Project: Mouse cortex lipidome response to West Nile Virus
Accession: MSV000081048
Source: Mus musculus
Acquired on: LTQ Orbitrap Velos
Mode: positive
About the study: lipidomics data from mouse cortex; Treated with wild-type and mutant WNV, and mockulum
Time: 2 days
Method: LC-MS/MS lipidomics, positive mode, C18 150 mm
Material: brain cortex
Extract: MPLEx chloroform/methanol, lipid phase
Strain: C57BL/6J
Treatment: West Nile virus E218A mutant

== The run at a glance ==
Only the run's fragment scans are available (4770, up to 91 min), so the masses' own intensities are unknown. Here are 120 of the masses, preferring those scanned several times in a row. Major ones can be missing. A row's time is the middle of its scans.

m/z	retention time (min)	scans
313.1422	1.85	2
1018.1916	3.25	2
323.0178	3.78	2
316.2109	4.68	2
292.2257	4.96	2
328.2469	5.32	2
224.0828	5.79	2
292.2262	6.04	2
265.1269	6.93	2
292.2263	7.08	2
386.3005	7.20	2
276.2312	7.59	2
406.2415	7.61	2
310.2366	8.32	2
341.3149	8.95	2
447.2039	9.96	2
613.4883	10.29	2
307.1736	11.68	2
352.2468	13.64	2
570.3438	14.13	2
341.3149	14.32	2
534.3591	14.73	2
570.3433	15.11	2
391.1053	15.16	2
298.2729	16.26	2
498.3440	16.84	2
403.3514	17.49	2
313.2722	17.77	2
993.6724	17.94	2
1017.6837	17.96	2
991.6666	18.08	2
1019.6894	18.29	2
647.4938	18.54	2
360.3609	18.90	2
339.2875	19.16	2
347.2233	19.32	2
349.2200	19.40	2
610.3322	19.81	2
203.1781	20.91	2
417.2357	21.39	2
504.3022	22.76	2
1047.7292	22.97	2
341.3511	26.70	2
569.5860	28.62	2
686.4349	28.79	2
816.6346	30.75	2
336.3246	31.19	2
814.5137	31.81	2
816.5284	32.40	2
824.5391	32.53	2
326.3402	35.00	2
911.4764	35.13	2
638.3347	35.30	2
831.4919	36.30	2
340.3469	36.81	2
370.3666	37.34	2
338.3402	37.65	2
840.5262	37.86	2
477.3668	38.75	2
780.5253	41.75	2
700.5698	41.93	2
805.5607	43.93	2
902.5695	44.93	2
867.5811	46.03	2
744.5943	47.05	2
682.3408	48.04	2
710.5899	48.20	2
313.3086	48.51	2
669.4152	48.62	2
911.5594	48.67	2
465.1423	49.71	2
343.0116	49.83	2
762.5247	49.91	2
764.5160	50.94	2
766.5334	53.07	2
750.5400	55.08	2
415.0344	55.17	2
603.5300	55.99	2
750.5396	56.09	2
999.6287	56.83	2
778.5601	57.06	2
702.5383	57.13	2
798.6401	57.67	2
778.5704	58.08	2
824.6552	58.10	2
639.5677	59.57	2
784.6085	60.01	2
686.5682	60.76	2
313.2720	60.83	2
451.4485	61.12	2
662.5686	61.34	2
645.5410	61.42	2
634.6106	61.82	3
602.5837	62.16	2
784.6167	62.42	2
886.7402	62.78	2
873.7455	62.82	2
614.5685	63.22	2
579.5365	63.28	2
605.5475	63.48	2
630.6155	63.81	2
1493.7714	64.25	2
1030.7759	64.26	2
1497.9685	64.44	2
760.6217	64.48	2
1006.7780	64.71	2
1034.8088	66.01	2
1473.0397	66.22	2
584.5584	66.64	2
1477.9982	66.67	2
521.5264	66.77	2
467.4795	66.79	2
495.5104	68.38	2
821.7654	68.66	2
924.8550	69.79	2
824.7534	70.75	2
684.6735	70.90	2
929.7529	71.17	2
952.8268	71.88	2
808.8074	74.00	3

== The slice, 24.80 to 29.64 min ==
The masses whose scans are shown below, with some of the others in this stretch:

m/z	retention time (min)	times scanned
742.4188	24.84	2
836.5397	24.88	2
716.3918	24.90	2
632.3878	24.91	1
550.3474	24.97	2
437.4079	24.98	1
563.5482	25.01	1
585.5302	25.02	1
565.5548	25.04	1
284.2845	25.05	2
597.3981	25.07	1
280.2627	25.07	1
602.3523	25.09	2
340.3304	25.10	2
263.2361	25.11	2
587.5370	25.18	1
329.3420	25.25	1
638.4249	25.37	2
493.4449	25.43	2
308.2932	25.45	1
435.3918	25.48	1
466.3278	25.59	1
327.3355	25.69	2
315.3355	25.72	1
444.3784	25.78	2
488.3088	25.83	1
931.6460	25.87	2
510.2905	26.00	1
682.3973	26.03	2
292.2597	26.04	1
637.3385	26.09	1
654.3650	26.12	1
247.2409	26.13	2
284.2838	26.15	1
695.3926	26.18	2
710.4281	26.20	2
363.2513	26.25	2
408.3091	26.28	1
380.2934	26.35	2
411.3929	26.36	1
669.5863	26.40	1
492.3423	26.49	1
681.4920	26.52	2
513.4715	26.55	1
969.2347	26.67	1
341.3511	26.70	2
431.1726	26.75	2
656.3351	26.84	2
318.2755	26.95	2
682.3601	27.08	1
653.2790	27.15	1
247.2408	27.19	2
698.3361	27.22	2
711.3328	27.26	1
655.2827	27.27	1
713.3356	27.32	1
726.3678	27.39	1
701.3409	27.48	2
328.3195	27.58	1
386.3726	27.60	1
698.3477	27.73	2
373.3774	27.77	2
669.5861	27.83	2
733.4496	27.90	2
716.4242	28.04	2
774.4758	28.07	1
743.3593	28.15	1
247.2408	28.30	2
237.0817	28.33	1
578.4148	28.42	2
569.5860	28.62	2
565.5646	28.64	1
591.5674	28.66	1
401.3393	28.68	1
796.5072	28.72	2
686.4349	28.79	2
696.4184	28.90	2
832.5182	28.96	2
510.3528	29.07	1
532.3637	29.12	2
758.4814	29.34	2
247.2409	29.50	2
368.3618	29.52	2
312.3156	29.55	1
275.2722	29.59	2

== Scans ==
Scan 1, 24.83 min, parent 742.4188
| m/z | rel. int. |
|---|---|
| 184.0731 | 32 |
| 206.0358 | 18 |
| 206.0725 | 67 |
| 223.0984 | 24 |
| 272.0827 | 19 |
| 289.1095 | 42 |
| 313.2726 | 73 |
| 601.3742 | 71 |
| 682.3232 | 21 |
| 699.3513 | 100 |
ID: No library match. Formula: undetermined.

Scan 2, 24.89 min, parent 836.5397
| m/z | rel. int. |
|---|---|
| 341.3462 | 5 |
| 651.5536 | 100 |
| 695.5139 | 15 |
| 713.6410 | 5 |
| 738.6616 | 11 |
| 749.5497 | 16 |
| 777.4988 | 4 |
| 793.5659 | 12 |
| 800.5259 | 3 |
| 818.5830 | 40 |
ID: Best ion formula, uncertain: C46H79NO10P+. (p = 0.72). Likely class: Glycerophospholipids. A better scan would help confirm this.
Peak assignments:
- 749.5497 = C44H78O7P+ (loss of C2HNO3)
- 695.5139 = C44H72O4P+
- 651.5536 = C40H75O6+

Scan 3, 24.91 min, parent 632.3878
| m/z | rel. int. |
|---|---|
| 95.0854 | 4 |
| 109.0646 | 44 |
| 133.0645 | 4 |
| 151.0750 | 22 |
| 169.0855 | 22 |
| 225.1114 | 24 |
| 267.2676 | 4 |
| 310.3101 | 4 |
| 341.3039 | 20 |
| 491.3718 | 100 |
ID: The ion is C32H59NO9P+. (p = 0.92). Likely class: Glycerophospholipids.
Peak assignments:
- 491.3718 = C30H51O5+
- 341.3039 = C21H41O3+
- 225.1114 = C12H17O4+
- 169.0855 = C9H13O3+
- 151.0750 = C9H11O2+
- 133.0645 = C9H9O+
- 109.0646 = C7H9O+
- 95.0854 = C7H11+

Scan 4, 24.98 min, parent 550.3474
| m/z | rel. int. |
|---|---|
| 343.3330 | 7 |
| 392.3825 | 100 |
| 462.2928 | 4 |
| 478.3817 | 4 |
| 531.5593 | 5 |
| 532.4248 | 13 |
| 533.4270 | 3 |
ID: Best ion formula, uncertain: C27H53NO8P+. A better scan would help confirm this.

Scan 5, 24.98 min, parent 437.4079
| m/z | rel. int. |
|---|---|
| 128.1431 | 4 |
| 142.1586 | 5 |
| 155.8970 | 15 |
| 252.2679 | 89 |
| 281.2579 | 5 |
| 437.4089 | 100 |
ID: Best ion formula, uncertain: C27H53N2O2+. (p = 0.73).
Peak assignments:
- 437.4089 = precursor
- 281.2579 = C17H33N2O+
- 252.2679 = C17H34N+
- 142.1586 = C9H20N+
- 128.1431 = C8H18N+

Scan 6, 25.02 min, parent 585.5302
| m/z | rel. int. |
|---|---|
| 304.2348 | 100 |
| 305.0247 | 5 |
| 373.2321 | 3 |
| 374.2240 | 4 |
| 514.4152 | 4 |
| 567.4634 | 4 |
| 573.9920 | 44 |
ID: The ion is C36H70N2NaO2+. Another ion of the same compound would help confirm this.

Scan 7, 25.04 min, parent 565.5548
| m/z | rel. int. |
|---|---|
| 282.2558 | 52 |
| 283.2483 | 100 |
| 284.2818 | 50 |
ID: Best ion formula, uncertain: C36H71N2O2+. The selected precursor is its M+2 isotope peak. (p = 0.88)

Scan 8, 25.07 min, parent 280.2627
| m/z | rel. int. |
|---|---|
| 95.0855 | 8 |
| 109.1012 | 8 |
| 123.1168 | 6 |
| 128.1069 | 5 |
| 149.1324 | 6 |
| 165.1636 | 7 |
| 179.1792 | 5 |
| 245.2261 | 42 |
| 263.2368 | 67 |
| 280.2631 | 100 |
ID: The ion is C18H34NO+. (p = 1.00). Likely class: Fatty Acyls.
Peak assignments:
- 280.2631 = precursor
- 263.2368 = C18H31O+ (loss of NH3)
- 245.2261 = C18H29+ (loss of H2O + NH3)
- 179.1792 = C13H23+
- 165.1636 = C12H21+
- 149.1324 = C11H17+
- 128.1069 = C7H14NO+
- 123.1168 = C9H15+
- 109.1012 = C8H13+
- 95.0855 = C7H11+

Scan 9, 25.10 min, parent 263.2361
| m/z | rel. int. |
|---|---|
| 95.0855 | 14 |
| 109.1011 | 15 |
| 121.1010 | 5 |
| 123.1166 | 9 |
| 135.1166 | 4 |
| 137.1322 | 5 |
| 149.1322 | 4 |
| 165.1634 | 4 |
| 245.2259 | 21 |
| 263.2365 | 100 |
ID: The ion is C18H31O+. (p = 1.00). Likely class: Fatty Acyls.
Peak assignments:
- 263.2365 = precursor
- 245.2259 = C18H29+ (loss of H2O)
- 165.1634 = C12H21+ (loss of C6H10O)
- 149.1322 = C11H17+
- 137.1322 = C10H17+
- 135.1166 = C10H15+
- 123.1166 = C9H15+
- 121.1010 = C9H13+
- 109.1011 = C8H13+
- 95.0855 = C7H11+

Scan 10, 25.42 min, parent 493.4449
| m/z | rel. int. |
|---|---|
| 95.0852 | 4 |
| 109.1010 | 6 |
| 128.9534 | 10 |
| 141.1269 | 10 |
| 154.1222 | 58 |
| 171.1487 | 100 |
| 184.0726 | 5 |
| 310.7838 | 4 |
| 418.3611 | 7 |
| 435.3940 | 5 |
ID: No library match. Tentative formulas, best first: C29H57N4O2+ 0.33. By mass alone: 154.1222 C9H16NO+, 109.1010 C8H13+.

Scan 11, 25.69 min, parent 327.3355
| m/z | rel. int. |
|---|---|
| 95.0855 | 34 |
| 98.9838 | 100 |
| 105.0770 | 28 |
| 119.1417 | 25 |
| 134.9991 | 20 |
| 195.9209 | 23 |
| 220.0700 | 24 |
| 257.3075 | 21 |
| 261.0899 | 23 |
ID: The ion is C20H43N2O+. A better scan would help confirm this.

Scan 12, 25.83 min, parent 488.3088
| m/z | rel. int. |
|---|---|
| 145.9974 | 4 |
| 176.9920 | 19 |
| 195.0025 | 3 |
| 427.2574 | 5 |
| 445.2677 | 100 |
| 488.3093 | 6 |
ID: Probably LPE O-18:1, C23H48NO6P, as [M+Na]+. (p = 0.72).
Peak assignments:
- 488.3093 = precursor
- 445.2677 = C21H43NaO6P+ (loss of C2H5N)
- 427.2574 = C21H41NaO5P+ (loss of C2H7NO)
- 176.9920 = C3H7NaO5P+

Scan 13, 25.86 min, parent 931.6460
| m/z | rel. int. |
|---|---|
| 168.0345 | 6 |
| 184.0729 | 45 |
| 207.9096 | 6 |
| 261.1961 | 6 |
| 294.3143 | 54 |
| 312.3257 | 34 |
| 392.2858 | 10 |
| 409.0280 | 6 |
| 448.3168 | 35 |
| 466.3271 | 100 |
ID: Comes out with scan 12, and the two masses fit one molecule, C23H48NO6P, as [M+Na]+ there and [2M+H]+ here. That would make the ion C46H97N2O12P2+.
Peak assignments:
- 466.3271 = C23H49NO6P+
- 448.3168 = C23H47NO5P+
- 312.3257 = C20H42NO+
- 294.3143 = C20H40N+
- 184.0729 = C5H15NO4P+

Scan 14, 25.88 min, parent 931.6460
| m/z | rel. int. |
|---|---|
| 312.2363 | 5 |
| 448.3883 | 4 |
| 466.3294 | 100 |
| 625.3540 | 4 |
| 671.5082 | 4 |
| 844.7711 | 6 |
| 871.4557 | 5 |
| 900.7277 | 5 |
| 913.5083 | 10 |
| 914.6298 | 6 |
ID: Appears at about the same time as scan 12, and together they fit one molecule, C23H48NO6P, as [M+Na]+ there and [2M+H]+ here. Probably LPE O-18:1, C23H48NO6P, as [2M+H]+. Another ion of the same compound would help confirm this. (p = 0.80).
Peak assignments:
- 448.3883 = C25H55NO3P+

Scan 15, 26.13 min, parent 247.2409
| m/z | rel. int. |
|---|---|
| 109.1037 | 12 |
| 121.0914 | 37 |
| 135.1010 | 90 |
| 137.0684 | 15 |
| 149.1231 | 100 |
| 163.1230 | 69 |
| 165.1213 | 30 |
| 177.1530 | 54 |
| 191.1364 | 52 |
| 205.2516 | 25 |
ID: The ion is C18H31+. A better scan would help confirm this. Some main peaks are unassigned, so the spectrum may be mixed.

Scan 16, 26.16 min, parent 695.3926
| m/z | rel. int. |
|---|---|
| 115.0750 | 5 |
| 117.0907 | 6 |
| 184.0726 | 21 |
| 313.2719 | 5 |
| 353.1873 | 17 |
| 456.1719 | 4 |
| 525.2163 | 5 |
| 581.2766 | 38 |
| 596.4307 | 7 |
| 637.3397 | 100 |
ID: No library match. Formula: undetermined. By mass alone: 117.0907 C6H13O2+, 115.0750 C6H11O2+.

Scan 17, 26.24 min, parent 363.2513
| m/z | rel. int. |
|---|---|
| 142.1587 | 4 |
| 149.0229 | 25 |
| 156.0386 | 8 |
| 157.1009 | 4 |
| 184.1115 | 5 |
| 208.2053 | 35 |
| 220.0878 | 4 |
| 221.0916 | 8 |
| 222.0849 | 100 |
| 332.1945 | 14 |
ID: The ion is C22H35O4+. A better scan would help confirm this.

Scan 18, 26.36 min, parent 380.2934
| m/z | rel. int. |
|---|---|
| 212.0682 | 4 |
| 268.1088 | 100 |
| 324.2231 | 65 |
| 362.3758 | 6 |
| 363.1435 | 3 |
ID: The ion is C26H38NO+. A better scan would help confirm this. Some main peaks are unassigned, so the spectrum may be mixed.

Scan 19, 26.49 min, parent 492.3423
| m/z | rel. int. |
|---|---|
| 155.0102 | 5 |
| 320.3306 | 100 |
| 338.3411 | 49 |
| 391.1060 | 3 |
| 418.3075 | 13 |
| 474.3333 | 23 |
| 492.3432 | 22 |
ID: Lipid LPE O-20:2 (C25H50NO6P, [M+H]+); chains and positions are not fixed. (p = 0.91).
Peak assignments:
- 492.3432 = precursor
- 474.3333 = C25H49NO5P+ (loss of H2O)
- 418.3075 = C22H45NO4P+ (loss of C3H6O2)
- 338.3411 = C22H44NO+
- 320.3306 = C22H42N+
- 155.0102 = C3H8O5P+

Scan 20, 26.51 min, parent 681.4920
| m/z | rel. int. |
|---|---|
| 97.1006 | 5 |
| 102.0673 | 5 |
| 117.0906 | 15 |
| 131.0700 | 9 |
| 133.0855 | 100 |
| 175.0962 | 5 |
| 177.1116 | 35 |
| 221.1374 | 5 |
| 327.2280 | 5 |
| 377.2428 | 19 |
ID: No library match. Formula: undetermined. By mass alone: 131.0700 C6H11O3+, 117.0906 C6H13O2+.

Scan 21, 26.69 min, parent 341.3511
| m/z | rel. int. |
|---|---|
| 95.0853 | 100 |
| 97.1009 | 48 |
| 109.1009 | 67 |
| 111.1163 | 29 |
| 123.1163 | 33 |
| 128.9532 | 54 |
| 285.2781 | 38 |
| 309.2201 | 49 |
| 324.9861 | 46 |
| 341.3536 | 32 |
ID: Best ion formula, uncertain: C21H45N2O+.

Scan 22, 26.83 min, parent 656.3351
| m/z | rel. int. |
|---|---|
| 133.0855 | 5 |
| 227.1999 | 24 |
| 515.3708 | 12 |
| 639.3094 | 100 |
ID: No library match. Tentative formulas, best first: C38H49F3NO3S+ 0.10. Losses from the precursor: NH3 to 639.3094.

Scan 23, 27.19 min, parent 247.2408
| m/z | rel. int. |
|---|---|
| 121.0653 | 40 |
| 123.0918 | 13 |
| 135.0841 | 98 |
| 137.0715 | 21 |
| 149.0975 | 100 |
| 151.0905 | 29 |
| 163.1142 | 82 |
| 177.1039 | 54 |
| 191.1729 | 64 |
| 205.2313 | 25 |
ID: The ion is C18H31+. A better scan would help confirm this. Some main peaks are unassigned, so the spectrum may be mixed.

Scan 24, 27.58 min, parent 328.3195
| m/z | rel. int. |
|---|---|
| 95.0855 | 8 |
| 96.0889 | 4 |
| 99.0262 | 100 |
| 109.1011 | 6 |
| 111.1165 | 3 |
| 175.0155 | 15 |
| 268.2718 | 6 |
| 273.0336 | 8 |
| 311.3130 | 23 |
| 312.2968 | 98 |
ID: Best ion formula, uncertain: C20H42NO2+. Some main peaks are unassigned, so the spectrum may be mixed.

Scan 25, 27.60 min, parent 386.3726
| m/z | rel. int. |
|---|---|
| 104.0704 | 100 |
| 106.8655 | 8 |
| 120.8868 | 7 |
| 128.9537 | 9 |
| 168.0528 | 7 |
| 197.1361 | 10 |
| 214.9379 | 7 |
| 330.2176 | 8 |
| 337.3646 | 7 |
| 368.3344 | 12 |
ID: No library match. Formula: undetermined. By mass alone: 104.0704 C4H10NO2+.

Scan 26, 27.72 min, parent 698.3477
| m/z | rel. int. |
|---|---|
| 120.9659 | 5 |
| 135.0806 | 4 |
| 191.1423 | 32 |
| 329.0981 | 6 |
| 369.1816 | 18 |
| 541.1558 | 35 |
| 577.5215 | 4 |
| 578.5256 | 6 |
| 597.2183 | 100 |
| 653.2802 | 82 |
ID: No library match. Tentative formulas, best first: C36H53NNaO11+ 0.23.

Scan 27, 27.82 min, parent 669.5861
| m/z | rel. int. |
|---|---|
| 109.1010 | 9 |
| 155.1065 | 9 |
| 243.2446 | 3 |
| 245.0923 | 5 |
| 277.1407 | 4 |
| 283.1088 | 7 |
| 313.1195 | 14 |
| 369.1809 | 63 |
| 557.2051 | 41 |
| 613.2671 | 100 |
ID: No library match. Formula: undetermined. By mass alone: 155.1065 C9H15O2+, 109.1010 C8H13+.

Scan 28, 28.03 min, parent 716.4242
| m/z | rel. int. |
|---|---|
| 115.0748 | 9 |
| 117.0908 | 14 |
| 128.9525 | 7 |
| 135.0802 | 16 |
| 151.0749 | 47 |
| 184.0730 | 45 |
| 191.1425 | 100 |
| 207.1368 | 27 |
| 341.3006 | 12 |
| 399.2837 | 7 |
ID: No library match. Formula: undetermined. By mass alone: 135.0802 C9H11O+, 117.0908 C6H13O2+.

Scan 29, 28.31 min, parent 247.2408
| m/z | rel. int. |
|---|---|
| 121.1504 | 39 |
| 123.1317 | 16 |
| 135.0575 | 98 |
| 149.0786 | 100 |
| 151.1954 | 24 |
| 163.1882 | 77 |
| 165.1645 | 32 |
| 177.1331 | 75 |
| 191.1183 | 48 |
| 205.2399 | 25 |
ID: The ion is C18H31+. A better scan would help confirm this. Some main peaks are unassigned, so the spectrum may be mixed.

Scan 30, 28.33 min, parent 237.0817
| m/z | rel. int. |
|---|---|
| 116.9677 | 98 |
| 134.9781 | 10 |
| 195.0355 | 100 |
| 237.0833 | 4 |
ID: Likely inorganic or metal-containing ion. (p = 0.93)

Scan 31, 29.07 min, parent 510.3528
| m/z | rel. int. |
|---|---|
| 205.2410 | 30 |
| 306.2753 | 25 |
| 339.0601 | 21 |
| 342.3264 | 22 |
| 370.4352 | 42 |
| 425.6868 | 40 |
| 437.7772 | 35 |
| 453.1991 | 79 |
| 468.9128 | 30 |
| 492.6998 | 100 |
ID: Best ion formula, uncertain: C25H53NO7P+.

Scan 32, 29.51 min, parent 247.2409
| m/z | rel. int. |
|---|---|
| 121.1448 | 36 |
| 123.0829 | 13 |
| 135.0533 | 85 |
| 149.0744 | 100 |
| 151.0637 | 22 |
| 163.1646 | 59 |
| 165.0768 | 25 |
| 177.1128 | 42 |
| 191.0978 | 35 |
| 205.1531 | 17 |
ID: The ion is C18H31+. A better scan would help confirm this. Some main peaks are unassigned, so the spectrum may be mixed.

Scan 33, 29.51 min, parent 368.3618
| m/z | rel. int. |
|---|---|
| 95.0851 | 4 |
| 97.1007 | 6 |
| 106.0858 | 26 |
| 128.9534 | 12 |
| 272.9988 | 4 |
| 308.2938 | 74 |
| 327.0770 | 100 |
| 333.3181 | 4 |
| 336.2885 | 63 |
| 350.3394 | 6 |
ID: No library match. Formula: undetermined. By mass alone: 106.0858 C4H12NO2+, 97.1007 C7H13+.

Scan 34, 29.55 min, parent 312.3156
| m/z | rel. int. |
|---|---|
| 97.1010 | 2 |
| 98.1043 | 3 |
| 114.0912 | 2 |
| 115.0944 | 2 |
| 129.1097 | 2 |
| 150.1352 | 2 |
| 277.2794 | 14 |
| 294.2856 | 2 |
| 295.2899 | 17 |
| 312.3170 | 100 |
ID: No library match. Formula: undetermined. Losses from the precursor: NH3 to 295.2899, H2O + NH3 to 277.2794. By mass alone: 97.1010 C7H13+.

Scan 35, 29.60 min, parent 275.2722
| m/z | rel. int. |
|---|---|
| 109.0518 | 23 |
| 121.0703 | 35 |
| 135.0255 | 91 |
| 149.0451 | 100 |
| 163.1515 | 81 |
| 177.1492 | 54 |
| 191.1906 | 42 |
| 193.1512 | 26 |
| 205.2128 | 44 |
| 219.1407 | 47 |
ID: The ion is C20H35+. A better scan would help confirm this. Some main peaks are unassigned, so the spectrum may be mixed.

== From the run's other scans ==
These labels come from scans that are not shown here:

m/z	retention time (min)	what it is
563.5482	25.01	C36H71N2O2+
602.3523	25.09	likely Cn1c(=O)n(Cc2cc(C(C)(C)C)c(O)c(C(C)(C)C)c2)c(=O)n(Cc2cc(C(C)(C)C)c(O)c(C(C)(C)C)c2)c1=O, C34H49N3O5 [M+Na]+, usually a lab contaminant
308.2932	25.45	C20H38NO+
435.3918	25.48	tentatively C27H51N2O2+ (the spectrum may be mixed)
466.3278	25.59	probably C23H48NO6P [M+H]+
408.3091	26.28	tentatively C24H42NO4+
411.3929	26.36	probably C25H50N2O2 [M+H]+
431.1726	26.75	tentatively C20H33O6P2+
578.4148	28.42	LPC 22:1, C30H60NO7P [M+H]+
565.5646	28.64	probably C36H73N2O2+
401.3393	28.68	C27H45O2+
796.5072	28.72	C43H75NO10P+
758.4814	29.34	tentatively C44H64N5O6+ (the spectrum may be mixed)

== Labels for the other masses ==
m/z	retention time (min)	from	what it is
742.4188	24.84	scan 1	unassigned
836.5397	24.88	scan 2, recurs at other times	tentatively C46H79NO10P+ (perhaps background, or a peak's tail)
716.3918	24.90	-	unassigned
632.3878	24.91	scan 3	C32H59NO9P+
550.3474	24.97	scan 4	tentatively C27H53NO8P+
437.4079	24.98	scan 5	tentatively C27H53N2O2+
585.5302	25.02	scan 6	probably C36H70N2NaO2+
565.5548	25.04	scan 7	perhaps an isotope peak of C36H71N2O2+
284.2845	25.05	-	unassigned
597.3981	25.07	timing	probably [M+NH4]+ of the molecule that gives 602.3523 (C34H49N3O5), usually a lab contaminant
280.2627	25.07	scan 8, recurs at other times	C18H34NO+ (perhaps background, or a peak's tail)
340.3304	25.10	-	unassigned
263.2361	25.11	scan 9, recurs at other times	C18H31O+ (perhaps background, or a peak's tail)
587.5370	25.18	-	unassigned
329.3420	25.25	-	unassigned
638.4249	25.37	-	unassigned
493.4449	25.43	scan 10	unassigned
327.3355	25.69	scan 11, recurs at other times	probably C20H43N2O+ (perhaps background, or a peak's tail)
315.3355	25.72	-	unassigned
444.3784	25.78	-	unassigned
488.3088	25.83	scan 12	likely LPE O-18:1, C23H48NO6P [M+Na]+
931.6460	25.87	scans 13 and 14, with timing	probably [2M+H]+ of the molecule that gives 488.3088 (likely LPE O-18:1)
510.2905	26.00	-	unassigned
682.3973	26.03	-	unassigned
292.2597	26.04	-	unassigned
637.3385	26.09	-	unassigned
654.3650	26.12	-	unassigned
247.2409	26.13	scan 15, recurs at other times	probably C18H31+ (the spectrum may be mixed) (perhaps background, or a peak's tail)
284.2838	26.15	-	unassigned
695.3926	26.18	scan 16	unassigned
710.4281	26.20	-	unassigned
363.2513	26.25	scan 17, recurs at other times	probably C22H35O4+ (perhaps background, or a peak's tail)
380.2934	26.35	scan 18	probably C26H38NO+ (the spectrum may be mixed)
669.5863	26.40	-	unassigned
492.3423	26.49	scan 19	LPE O-20:2, C25H50NO6P [M+H]+
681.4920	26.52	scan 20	unassigned
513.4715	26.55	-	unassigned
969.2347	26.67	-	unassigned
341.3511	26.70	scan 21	tentatively C21H45N2O+
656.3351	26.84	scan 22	unassigned
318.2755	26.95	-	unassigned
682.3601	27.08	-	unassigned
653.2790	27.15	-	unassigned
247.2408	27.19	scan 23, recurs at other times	probably C18H31+ (the spectrum may be mixed) (perhaps background, or a peak's tail)
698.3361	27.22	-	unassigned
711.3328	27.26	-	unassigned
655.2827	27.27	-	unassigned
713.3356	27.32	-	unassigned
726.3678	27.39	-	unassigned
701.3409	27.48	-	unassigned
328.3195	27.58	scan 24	tentatively C20H42NO2+ (the spectrum may be mixed)
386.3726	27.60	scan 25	unassigned
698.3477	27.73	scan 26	unassigned
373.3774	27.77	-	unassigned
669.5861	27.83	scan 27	unassigned
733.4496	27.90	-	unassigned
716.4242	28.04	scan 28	unassigned
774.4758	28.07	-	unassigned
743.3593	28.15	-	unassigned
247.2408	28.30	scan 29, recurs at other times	probably C18H31+ (the spectrum may be mixed) (perhaps background, or a peak's tail)
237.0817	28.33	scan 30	probably an inorganic or metal-containing ion
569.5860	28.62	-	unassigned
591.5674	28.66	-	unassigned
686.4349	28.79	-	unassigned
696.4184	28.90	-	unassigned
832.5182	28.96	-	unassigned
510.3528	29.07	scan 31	tentatively C25H53NO7P+
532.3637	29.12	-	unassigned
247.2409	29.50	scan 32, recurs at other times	probably C18H31+ (the spectrum may be mixed) (perhaps background, or a peak's tail)
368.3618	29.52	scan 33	unassigned
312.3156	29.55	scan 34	unassigned
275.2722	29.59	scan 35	probably C20H35+ (the spectrum may be mixed)

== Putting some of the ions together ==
- At 25.09 min, 2 masses probably come from one molecule, likely Cn1c(=O)n(Cc2cc(C(C)(C)C)c(O)c(C(C)(C)C)c2)c(=O)n(Cc2cc(C(C)(C)C)c(O)c(C(C)(C)C)c2)c1=O (C34H49N3O5), usually a lab contaminant: 602.3523 [M+Na]+ and 597.3981 [M+NH4]+.
- At 25.83 min, 2 masses probably come from one molecule, likely LPE O-18:1 (C23H48NO6P): 488.3088 [M+Na]+ and 931.6460 [2M+H]+.